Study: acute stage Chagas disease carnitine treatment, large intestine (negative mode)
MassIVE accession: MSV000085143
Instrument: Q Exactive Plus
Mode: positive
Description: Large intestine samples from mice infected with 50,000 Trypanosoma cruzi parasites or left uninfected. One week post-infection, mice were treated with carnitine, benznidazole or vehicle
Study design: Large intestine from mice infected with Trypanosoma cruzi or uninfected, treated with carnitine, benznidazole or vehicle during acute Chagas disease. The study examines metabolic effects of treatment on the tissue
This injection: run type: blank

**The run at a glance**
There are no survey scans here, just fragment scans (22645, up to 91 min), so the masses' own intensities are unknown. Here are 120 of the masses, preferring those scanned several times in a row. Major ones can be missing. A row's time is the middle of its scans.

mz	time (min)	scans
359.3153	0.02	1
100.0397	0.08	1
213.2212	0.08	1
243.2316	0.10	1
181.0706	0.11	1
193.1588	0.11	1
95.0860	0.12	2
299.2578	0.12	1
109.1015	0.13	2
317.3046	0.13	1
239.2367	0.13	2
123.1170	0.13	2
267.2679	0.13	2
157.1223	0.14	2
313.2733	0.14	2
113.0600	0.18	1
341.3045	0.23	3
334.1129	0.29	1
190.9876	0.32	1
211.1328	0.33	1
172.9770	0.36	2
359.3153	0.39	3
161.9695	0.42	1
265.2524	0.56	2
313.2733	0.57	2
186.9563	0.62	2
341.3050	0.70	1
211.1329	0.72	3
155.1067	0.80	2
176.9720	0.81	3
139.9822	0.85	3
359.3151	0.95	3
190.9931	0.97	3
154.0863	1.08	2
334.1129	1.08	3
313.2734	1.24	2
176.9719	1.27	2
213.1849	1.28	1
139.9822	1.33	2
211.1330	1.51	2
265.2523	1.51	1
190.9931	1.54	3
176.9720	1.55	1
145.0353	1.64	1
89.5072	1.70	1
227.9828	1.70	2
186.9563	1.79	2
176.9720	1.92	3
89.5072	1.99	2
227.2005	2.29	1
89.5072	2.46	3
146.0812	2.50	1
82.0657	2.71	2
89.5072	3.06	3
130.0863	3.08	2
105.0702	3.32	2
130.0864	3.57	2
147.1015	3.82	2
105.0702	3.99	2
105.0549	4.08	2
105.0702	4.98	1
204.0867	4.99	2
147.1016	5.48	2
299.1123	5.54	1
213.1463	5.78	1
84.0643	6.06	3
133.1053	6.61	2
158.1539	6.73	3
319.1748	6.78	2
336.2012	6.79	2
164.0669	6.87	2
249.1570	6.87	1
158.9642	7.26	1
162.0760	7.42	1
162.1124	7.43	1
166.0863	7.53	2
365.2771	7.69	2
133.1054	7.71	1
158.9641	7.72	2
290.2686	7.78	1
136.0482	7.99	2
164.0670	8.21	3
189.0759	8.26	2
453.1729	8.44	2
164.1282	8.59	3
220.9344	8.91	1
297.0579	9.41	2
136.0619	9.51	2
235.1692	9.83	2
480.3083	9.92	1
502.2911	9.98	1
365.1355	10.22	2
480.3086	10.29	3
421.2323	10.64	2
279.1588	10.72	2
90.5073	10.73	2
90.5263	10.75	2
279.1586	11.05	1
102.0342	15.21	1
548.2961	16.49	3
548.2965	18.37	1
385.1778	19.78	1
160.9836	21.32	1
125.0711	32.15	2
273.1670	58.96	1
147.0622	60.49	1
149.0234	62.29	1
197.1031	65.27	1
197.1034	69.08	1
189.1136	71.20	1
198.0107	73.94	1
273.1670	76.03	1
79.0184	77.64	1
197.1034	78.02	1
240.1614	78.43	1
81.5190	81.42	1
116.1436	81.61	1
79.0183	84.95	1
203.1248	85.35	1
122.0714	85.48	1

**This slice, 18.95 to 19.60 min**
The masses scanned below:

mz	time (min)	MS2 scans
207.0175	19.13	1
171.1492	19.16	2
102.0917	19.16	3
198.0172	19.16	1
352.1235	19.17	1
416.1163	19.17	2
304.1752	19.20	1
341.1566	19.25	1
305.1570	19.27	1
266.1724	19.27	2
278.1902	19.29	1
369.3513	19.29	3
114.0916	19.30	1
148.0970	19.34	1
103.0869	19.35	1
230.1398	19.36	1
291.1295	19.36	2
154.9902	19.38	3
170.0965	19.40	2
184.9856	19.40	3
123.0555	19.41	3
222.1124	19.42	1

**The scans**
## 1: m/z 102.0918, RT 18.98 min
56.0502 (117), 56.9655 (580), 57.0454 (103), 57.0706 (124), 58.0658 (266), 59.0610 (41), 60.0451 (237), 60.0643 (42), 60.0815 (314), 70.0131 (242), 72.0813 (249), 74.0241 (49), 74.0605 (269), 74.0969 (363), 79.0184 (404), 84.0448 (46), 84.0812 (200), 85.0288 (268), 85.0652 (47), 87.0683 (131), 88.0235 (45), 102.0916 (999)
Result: Precursor loses CO to 74.0969, C2H4 to 74.0605, CH2O to 72.0813, C2H2O to 60.0815. Small ions: 85.0652 C5H9O+, 84.0812 C5H10N+, 74.0969 C4H12N+. No confident formula. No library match.

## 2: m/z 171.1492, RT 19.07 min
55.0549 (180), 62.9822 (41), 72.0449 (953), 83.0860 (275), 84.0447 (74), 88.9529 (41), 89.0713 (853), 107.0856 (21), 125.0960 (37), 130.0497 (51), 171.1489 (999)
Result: Ion C9H19N2O+, likely [M+H]+ of C9H18N2O; structure open.
Chance of each structure for C9H18N2O [M+H]+:
  35% 3-Cyclohexyl-1,1-dimethylurea, CN(C)C(=O)NC1CCCCC1
  65% none of these
Fragment ions:
  55.0549 C4H7+
  72.0449 C3H6NO+
  83.0860 C6H11+
  84.0447 C4H6NO+
  89.0713 C3H9N2O+
  171.1489 C9H19N2O+ precursor

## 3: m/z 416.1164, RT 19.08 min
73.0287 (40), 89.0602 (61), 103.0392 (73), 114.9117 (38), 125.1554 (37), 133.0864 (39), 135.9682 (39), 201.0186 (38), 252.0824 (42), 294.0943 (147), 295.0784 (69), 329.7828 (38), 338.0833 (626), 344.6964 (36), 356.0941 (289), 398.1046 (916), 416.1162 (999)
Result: Ion C15H23NNaO11+, likely [M+Na]+ of C15H23NO11; structure open.

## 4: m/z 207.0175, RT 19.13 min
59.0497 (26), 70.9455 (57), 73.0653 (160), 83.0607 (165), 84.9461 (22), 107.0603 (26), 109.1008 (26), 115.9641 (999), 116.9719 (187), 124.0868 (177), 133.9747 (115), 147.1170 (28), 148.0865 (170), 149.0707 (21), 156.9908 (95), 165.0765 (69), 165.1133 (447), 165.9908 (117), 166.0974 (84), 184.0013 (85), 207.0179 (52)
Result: Small ions: 83.0607 C4H7N2+. No confident formula. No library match.

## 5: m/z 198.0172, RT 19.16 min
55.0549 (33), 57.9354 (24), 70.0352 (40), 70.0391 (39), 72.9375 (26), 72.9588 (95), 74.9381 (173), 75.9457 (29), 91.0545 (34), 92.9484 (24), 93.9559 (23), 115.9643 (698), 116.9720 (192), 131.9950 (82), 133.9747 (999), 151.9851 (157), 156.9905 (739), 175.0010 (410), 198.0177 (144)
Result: Reads as inorganic or metal-containing ion.

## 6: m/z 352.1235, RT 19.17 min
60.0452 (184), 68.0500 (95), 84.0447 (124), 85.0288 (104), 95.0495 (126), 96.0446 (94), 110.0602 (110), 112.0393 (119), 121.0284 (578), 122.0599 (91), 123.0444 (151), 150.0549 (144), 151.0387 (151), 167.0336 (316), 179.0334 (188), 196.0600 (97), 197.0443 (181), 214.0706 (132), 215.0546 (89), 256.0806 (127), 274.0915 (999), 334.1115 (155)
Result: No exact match. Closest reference: Aceneuramic acid, CC(=O)NC(C(O)CC(=O)C(=O)O)C(O)C(O)C(O)CO ([M+H]+ 310.1133), shifted by +42.0106 (+C2H2O). Formula C13H21NO10, [M+H]+.
Fragment ions:
  60.0452 C2H6NO+
  68.0500 C4H6N+
  84.0447 C4H6NO+
  85.0288 C4H5O2+
  95.0495 C6H7O+
  96.0446 C5H6NO+
  110.0602 C6H8NO+
  112.0393 C5H6NO2+
  121.0284 C7H5O2+
  122.0599 C7H8NO+
  123.0444 C7H7O2+
  150.0549 C8H8NO2+
  151.0387 C8H7O3+
  167.0336 C8H7O4+
  179.0334 C9H7O4+
  214.0706 C9H12NO5+
  215.0546 C9H11O6+
  274.0915 C11H16NO7+

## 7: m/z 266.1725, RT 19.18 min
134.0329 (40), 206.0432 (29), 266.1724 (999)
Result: Composition C13H25NNaO3+; not identified further. This ion alone may not settle the call.

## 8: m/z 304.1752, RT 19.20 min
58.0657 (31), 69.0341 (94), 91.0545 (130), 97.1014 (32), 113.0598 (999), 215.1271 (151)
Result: Likely C=C(C)C(=O)OCCOCCOCCOC(=O)C(=C)C (C14H22O6, [M+NH4]+). Class: Carboxylic acids and derivatives.
Chance of each structure for C14H22O6 [M+NH4]+:
  74% C=C(C)C(=O)OCCOCCOCCOC(=O)C(=C)C
  26% none of these
Fragment ions:
  69.0341 C4H5O+ from *C(=O)C(=C)C
  91.0545 C7H7+
  113.0598 C6H9O2+ from *CCOC(=O)C(=C)C
  215.1271 C11H19O4+

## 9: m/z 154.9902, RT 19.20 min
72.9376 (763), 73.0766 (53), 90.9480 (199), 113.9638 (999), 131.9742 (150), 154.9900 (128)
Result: Reads as inorganic or metal-containing ion.

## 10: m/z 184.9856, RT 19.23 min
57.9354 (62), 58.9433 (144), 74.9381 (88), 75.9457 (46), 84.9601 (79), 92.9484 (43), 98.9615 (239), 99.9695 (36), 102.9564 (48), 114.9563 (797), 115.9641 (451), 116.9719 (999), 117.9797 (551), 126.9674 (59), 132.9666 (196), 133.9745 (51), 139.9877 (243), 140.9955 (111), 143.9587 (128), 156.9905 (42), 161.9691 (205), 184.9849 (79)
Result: Reads as inorganic or metal-containing ion.

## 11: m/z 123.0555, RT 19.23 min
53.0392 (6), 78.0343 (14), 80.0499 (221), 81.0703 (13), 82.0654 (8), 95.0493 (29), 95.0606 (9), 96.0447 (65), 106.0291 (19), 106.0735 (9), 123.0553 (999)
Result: Putatively Nicotinamide (C6H6N2O, [M+H]+): NC(=O)c1cccnc1 Could also be Isonicotinamide (NC(=O)c1ccncc1). (Organoheterocyclic compounds / Pyridines and derivatives).
Fragment ions:
  53.0392 C4H5+
  78.0343 C5H4N+
  80.0499 C5H6N+
  95.0606 C5H7N2+
  96.0447 C5H6NO+
  106.0291 C6H4NO+
  123.0553 C6H7N2O+ precursor

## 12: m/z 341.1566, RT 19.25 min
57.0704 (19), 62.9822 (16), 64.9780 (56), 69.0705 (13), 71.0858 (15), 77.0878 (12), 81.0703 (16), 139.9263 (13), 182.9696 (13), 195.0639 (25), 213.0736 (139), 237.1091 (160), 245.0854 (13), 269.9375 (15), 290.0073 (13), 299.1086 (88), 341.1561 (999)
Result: Small ions: 81.0703 C6H9+, 71.0858 C5H11+. No confident formula. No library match.

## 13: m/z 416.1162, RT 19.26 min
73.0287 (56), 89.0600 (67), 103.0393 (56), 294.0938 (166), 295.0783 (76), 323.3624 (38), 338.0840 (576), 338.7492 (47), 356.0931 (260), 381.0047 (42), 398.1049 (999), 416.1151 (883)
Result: Ion C15H23NNaO11+, likely [M+Na]+ of C15H23NO11; structure open.
Chance of each structure for C15H23NO11 [M+Na]+:
  8% CC(=O)NC1C(O)CC(O)(C(=O)O)OC1C(O)C(COC(C)=O)OC(C)=O
  8% CC(=O)NC1C(O)CC(O)(C(=O)O)OC1C(OC(C)=O)C(O)COC(C)=O
  84% none of these
Fragment ions:
  73.0287 C3H5O2+
  89.0600 C4H9O2+
  103.0393 C4H7O3+
  295.0783 C12H16NaO7+
  338.0840 C13H17NNaO8+
  398.1049 C15H21NNaO10+
  416.1151 C15H23NNaO11+ precursor

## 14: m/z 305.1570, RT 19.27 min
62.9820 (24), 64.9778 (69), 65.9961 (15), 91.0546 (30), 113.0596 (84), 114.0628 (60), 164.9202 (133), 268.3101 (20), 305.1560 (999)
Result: Small ions: 113.0596 C6H9O2+, 91.0546 C7H7+. No confident formula. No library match.

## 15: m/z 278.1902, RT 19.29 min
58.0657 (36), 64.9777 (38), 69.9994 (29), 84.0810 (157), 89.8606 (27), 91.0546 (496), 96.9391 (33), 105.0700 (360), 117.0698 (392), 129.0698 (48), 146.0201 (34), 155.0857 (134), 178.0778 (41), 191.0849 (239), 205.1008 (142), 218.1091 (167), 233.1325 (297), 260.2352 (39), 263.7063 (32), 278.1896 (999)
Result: Composition C20H24N+; not identified further. Class: Dibenzocycloheptenes.
Fragment ions:
  58.0657 C3H8N+
  84.0810 C5H10N+
  91.0546 C7H7+
  105.0700 C8H9+
  117.0698 C9H9+
  129.0698 C10H9+
  155.0857 C12H11+
  191.0849 C15H11+
  205.1008 C16H13+
  218.1091 C17H14+•
  233.1325 C18H17+
  278.1896 C20H24N+ precursor

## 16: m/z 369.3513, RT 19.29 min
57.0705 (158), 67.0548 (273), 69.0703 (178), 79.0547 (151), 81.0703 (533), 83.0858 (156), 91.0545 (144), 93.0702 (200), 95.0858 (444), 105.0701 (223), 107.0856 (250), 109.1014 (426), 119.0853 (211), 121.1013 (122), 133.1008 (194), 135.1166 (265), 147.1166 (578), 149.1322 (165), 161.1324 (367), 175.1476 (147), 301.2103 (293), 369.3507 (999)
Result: Composition C27H45+; not identified further. Class: Steroids and steroid derivatives.
Fragment ions:
  57.0705 C4H9+
  67.0548 C5H7+
  69.0703 C5H9+
  79.0547 C6H7+
  81.0703 C6H9+
  83.0858 C6H11+
  91.0545 C7H7+
  93.0702 C7H9+
  95.0858 C7H11+
  105.0701 C8H9+
  107.0856 C8H11+
  109.1014 C8H13+
  119.0853 C9H11+
  121.1013 C9H13+
  133.1008 C10H13+
  135.1166 C10H15+
  147.1166 C11H15+
  149.1322 C11H17+
  161.1324 C12H17+
  175.1476 C13H19+
  369.3507 C27H45+ precursor

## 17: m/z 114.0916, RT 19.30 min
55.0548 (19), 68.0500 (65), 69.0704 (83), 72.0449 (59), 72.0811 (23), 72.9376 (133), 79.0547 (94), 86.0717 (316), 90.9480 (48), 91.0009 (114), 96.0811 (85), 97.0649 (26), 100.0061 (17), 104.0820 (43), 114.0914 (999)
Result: Composition C6H12NO+; not identified further.
Chance of each structure:
  7% 1-imino-4-methylpentan-2-one, CC(C)CC(=O)C=N as [M+H]+
  6% Caprolactam, OC1=NCCCCC1 as [M+H]+
  3% Aminocaproic acid, NCCCCCC(=O)O as [M+H-H2O]+
  84% none of these
Fragment ions:
  55.0548 C4H7+
  68.0500 C4H6N+
  69.0704 C5H9+
  72.0449 C3H6NO+
  72.0811 C4H10N+
  79.0547 C6H7+
  96.0811 C6H10N+
  97.0649 C6H9O+
  114.0914 C6H12NO+ precursor

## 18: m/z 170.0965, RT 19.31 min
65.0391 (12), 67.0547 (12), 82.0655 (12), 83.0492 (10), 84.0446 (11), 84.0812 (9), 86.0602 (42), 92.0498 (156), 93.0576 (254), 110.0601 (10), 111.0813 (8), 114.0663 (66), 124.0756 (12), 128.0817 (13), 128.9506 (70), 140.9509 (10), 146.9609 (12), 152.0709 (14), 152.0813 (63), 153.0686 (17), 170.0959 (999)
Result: Composition C12H12N+; not identified further. Class: Benzene and substituted derivatives.
Fragment ions:
  65.0391 C5H5+
  67.0547 C5H7+
  82.0655 C5H8N+
  92.0498 C6H6N+
  93.0576 C6H7N+•
  170.0959 C12H12N+ precursor

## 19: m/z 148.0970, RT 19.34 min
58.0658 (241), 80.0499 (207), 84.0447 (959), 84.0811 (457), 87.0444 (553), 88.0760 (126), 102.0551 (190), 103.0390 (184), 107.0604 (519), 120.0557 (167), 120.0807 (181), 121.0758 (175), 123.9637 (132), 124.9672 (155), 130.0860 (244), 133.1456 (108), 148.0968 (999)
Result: Composition C6H14NO3+; not identified further.
Fragment ions:
  58.0658 C3H8N+
  80.0499 C5H6N+
  84.0447 C4H6NO+
  84.0811 C5H10N+
  87.0444 C4H7O2+
  88.0760 C4H10NO+
  102.0551 C4H8NO2+
  103.0390 C4H7O3+
  130.0860 C6H12NO2+
  148.0968 C6H14NO3+ precursor

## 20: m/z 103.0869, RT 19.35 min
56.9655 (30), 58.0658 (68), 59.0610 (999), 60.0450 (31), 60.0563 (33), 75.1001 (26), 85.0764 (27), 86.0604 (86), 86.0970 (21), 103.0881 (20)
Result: Ion C4H11N2O+, likely [M+H]+ of C4H10N2O; structure open.
Fragment ions:
  58.0658 C3H8N+
  59.0610 C2H7N2+
  86.0604 C4H8NO+

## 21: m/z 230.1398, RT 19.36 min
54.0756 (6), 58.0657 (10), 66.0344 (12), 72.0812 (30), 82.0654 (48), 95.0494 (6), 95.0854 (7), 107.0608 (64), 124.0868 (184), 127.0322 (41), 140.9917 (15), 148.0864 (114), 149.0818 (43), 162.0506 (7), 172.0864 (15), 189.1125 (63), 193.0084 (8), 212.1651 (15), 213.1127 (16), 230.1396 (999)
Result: Composition C12H16N5+; not identified further. Class: Diazines.
Fragment ions:
  58.0657 C3H8N+
  66.0344 C4H4N+
  72.0812 C4H10N+
  82.0654 C5H8N+
  107.0608 C6H7N2+
  124.0868 C6H10N3+
  148.0864 C8H10N3+
  149.0818 C7H9N4+
  172.0864 C10H10N3+
  189.1125 C10H13N4+
  213.1127 C12H13N4+
  230.1396 C12H16N5+ precursor

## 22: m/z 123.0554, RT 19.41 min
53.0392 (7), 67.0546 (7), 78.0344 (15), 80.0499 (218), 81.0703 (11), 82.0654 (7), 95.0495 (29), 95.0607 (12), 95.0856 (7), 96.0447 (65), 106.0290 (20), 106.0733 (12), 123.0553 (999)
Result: C6H6N2O, seen as [M+H]+. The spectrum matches Nicotinamide, NC(=O)c1cccnc1 (MSI level 2). The isomer Isonicotinamide (NC(=O)c1ccncc1) fits about as well. Belongs to Organoheterocyclic compounds > Pyridines and derivatives.
Fragment ions:
  53.0392 C4H5+
  78.0344 C5H4N+
  80.0499 C5H6N+
  96.0447 C5H6NO+
  106.0290 C6H4NO+
  123.0553 C6H7N2O+ precursor

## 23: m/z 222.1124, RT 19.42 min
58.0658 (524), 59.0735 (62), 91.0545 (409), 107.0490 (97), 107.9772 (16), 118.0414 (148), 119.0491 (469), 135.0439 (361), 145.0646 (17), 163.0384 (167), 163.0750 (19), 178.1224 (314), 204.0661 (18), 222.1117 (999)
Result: Composition C12H16NO3+; not identified further.
Fragment ions:
  58.0658 C3H8N+
  91.0545 C7H7+
  107.0490 C7H7O+
  118.0414 C8H6O+•
  119.0491 C8H7O+
  135.0439 C8H7O2+
  163.0384 C9H7O3+
  178.1224 C11H16NO+
  222.1117 C12H16NO3+ precursor

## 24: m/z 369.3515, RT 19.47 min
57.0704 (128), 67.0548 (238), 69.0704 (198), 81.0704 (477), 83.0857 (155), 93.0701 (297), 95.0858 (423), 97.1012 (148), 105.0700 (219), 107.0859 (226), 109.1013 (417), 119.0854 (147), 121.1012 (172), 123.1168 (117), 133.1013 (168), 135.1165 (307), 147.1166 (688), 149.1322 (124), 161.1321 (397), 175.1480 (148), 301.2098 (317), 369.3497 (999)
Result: Composition C27H45+; not identified further. Class: Steroids and steroid derivatives.
Fragment ions:
  57.0704 C4H9+
  67.0548 C5H7+
  69.0704 C5H9+
  81.0704 C6H9+
  83.0857 C6H11+
  93.0701 C7H9+
  95.0858 C7H11+
  97.1012 C7H13+
  105.0700 C8H9+
  107.0859 C8H11+
  109.1013 C8H13+
  119.0854 C9H11+
  121.1012 C9H13+
  123.1168 C9H15+
  133.1013 C10H13+
  135.1165 C10H15+
  147.1166 C11H15+
  149.1322 C11H17+
  161.1321 C12H17+
  175.1480 C13H19+
  369.3497 C27H45+ precursor

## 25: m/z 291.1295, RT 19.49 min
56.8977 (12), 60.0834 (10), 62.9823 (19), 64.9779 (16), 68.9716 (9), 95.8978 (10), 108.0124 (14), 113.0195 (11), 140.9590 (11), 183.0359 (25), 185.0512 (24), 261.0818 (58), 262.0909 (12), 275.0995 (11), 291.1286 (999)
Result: Likely Ethyltriphenylphosphonium, CC[P+](c1ccccc1)(c1ccccc1)c1ccccc1 (C20H20P, [M]+).

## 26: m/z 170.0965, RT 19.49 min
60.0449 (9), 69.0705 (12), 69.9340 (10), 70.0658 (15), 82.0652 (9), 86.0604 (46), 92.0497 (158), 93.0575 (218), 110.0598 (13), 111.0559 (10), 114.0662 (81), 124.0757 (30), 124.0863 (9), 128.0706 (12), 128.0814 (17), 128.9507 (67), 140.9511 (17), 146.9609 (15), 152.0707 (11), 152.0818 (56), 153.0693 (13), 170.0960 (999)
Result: Composition C12H12N+; not identified further. Class: Benzene and substituted derivatives.
Fragment ions:
  70.0658 C4H8N+
  82.0652 C5H8N+
  92.0497 C6H6N+
  93.0575 C6H7N+•
  153.0693 C12H9+
  170.0960 C12H12N+ precursor

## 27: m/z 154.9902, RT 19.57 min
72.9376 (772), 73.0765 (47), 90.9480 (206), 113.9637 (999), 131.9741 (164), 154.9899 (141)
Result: Reads as inorganic or metal-containing ion.

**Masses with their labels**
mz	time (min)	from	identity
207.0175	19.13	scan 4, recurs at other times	not assigned (perhaps background, or a peak's tail)
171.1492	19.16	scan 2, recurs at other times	probably C9H18N2O [M+H]+ (perhaps background, or a peak's tail)
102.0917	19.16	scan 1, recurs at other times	not assigned (perhaps background, or a peak's tail)
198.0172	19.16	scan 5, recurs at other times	probably an inorganic or metal-containing ion (perhaps background, or a peak's tail)
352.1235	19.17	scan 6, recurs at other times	probably C13H21NO10 [M+H]+ (perhaps background, or a peak's tail)
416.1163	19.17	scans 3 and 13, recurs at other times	probably C15H23NO11 [M+Na]+ (perhaps background, or a peak's tail)
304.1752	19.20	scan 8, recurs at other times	likely C=C(C)C(=O)OCCOCCOCCOC(=O)C(=C)C, C14H22O6 [M+NH4]+, usually a lab contaminant (perhaps background, or a peak's tail)
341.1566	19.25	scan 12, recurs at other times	not assigned (perhaps background, or a peak's tail)
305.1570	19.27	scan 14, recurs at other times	not assigned (perhaps background, or a peak's tail)
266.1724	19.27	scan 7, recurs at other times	probably C13H25NNaO3+ (perhaps background, or a peak's tail)
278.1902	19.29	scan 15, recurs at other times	C20H24N+ (perhaps background, or a peak's tail)
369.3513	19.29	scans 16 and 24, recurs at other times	C27H45+ (perhaps background, or a peak's tail)
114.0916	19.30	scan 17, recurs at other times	C6H12NO+ (perhaps background, or a peak's tail)
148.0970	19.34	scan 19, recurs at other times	C6H14NO3+ (perhaps background, or a peak's tail)
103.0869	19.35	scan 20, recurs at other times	probably C4H10N2O [M+H]+ (perhaps background, or a peak's tail)
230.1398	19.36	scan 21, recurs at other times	C12H16N5+ (perhaps background, or a peak's tail)
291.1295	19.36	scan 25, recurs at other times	likely Ethyltriphenylphosphonium, C20H20P [M]+, usually a lab contaminant (perhaps background, or a peak's tail)
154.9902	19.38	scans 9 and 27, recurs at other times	probably an inorganic or metal-containing ion (perhaps background, or a peak's tail)
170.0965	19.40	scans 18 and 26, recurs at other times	C12H12N+ (perhaps background, or a peak's tail)
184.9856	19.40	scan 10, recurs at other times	probably an inorganic or metal-containing ion (perhaps background, or a peak's tail)
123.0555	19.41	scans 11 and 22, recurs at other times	putatively Nicotinamide or an isomer, C6H6N2O [M+H]+ (perhaps background, or a peak's tail)
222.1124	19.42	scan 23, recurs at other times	C12H16NO3+ (perhaps background, or a peak's tail)